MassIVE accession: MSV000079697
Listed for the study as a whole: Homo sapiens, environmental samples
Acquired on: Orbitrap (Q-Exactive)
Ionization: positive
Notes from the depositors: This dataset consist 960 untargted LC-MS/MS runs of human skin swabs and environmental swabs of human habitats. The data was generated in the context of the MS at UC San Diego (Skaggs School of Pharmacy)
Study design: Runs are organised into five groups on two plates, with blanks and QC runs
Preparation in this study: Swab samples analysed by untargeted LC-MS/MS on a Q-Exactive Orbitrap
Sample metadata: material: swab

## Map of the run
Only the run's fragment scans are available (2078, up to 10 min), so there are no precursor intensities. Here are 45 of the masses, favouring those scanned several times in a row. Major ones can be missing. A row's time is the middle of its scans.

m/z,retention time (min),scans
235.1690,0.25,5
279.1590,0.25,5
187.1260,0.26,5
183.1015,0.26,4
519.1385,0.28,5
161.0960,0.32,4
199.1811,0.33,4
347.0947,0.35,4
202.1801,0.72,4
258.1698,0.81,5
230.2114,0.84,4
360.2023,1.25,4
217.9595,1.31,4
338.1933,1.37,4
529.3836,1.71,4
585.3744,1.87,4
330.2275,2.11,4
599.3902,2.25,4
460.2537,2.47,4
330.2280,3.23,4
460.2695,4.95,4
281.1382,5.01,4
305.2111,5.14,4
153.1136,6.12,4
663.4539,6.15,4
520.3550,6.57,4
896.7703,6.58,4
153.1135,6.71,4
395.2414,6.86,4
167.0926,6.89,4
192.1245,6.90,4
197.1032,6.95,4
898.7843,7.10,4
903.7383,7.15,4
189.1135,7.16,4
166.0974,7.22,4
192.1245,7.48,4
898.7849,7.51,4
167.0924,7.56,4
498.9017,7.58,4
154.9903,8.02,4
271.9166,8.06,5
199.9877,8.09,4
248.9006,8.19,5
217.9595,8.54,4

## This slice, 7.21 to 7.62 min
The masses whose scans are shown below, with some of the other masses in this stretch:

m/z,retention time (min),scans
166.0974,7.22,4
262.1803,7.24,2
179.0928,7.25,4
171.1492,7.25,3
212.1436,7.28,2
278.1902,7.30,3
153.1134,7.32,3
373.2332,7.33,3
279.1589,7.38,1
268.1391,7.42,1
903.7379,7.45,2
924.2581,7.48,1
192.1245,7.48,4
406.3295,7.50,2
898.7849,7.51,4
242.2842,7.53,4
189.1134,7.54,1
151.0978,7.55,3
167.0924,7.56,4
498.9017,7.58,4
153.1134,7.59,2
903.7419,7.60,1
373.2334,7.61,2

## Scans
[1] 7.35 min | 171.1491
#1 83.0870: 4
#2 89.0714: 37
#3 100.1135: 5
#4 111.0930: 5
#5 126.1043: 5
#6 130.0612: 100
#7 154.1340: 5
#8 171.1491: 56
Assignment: Ion formula probably C9H19N2O+. Much of the strong signal is not assigned to this ion.

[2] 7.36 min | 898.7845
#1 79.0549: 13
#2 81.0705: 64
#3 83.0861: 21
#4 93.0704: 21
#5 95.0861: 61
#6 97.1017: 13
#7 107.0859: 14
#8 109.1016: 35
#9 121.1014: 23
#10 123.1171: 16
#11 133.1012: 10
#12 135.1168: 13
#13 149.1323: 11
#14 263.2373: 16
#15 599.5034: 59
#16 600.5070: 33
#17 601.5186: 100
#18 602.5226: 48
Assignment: Fragment formulas: 601.5186 C39H69O4+, 599.5034 C39H67O4+, 121.1014 C9H13+, 109.1016 C8H13+, 95.0861 C7H11+, 81.0705 C6H9+. [M+NH4]+ of TG 54:5, C57H100O6 (rule-based lipid annotation). Sum composition; the individual chains are not resolved.

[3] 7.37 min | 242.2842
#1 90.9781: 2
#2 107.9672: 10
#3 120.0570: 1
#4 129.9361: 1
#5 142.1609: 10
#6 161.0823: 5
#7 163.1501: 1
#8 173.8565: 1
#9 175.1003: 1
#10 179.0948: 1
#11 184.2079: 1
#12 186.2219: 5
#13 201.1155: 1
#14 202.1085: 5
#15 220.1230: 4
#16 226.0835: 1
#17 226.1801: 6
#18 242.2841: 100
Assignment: Neutral losses: C4H8 to 186.2219. The ion is C16H36N+.

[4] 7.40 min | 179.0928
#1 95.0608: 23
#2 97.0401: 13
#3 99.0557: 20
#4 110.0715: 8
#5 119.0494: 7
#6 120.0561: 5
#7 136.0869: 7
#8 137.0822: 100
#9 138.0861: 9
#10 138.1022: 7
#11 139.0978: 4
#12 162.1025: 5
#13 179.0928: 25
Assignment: Neutral losses: C2H2O to 137.0822. C8H11N4O+; most likely C8H10N4O as [M+H]+. No structure assigned.

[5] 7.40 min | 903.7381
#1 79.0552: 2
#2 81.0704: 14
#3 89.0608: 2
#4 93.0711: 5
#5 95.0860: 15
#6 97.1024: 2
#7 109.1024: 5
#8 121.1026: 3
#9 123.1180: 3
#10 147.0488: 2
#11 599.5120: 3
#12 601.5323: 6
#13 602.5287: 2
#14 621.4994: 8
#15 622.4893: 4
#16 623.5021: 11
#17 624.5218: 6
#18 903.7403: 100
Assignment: Elutes with scan 2, and the two masses fit one molecule, C57H100O6, as [M+NH4]+ there and [M+Na]+ here. That would make the ion C57H100NaO6+.

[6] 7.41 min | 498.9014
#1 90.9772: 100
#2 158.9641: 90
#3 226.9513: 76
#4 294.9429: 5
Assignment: Likely salt cluster ion.

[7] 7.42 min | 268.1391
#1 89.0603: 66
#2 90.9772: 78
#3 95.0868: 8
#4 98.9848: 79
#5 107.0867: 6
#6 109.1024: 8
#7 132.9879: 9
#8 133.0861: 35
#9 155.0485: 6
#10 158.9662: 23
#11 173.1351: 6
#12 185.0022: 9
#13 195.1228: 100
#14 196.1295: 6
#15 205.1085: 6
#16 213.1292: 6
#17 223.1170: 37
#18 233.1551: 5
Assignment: Fragments with one fitting formula: 109.1024 C8H13+, 107.0867 C8H11+, 89.0603 C4H9O2+. Often a marker: 89.0603 (polyethylene glycol unit); isomers are possible. No confident formula. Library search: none.

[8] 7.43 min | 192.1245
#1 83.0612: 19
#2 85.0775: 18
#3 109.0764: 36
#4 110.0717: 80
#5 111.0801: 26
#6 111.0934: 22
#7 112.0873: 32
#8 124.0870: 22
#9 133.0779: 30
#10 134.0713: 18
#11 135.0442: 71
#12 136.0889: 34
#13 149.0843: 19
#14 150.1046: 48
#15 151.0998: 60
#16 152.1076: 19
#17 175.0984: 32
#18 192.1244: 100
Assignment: Neutral losses: NH3 to 175.0984. The ion is C9H14N5+. Another ion of the same compound would help confirm this.

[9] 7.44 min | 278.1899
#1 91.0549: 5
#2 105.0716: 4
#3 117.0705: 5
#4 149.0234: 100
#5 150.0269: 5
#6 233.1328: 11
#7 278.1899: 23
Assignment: Neutral losses: C2H7N to 233.1328. The ion is C20H24N+. Much of the strong signal is not assigned to this ion.

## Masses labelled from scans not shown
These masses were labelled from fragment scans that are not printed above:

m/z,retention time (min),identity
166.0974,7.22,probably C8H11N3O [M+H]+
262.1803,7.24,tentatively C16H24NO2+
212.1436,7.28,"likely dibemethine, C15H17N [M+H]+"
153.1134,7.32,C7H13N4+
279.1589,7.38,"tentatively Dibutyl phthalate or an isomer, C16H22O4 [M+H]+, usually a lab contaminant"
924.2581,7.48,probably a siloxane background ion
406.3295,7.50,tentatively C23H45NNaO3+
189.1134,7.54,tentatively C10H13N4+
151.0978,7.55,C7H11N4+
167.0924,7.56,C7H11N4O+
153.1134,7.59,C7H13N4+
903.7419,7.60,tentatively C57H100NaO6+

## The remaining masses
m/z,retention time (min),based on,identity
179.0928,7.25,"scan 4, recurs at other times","probably C8H10N4O [M+H]+ (perhaps background, or a peak's tail)"
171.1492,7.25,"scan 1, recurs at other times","tentatively C9H19N2O+ (the spectrum may be mixed) (perhaps background, or a peak's tail)"
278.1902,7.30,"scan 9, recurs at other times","probably C20H24N+ (the spectrum may be mixed) (perhaps background, or a peak's tail)"
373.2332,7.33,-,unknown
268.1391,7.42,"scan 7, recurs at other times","unknown (perhaps background, or a peak's tail)"
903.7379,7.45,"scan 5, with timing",probably [M+Na]+ of the molecule that gives 898.7849 (TG 54:5)
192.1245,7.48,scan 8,probably C9H14N5+
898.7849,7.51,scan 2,"TG 54:5, C57H100O6 [M+NH4]+"
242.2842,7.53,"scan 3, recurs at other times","probably C16H36N+ (perhaps background, or a peak's tail)"
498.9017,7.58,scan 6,probably a salt cluster ion
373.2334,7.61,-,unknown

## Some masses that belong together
- At 7.51 min, 2 masses probably come from one molecule, TG 54:5 (C57H100O6): 898.7849 [M+NH4]+ and 903.7379 [M+Na]+.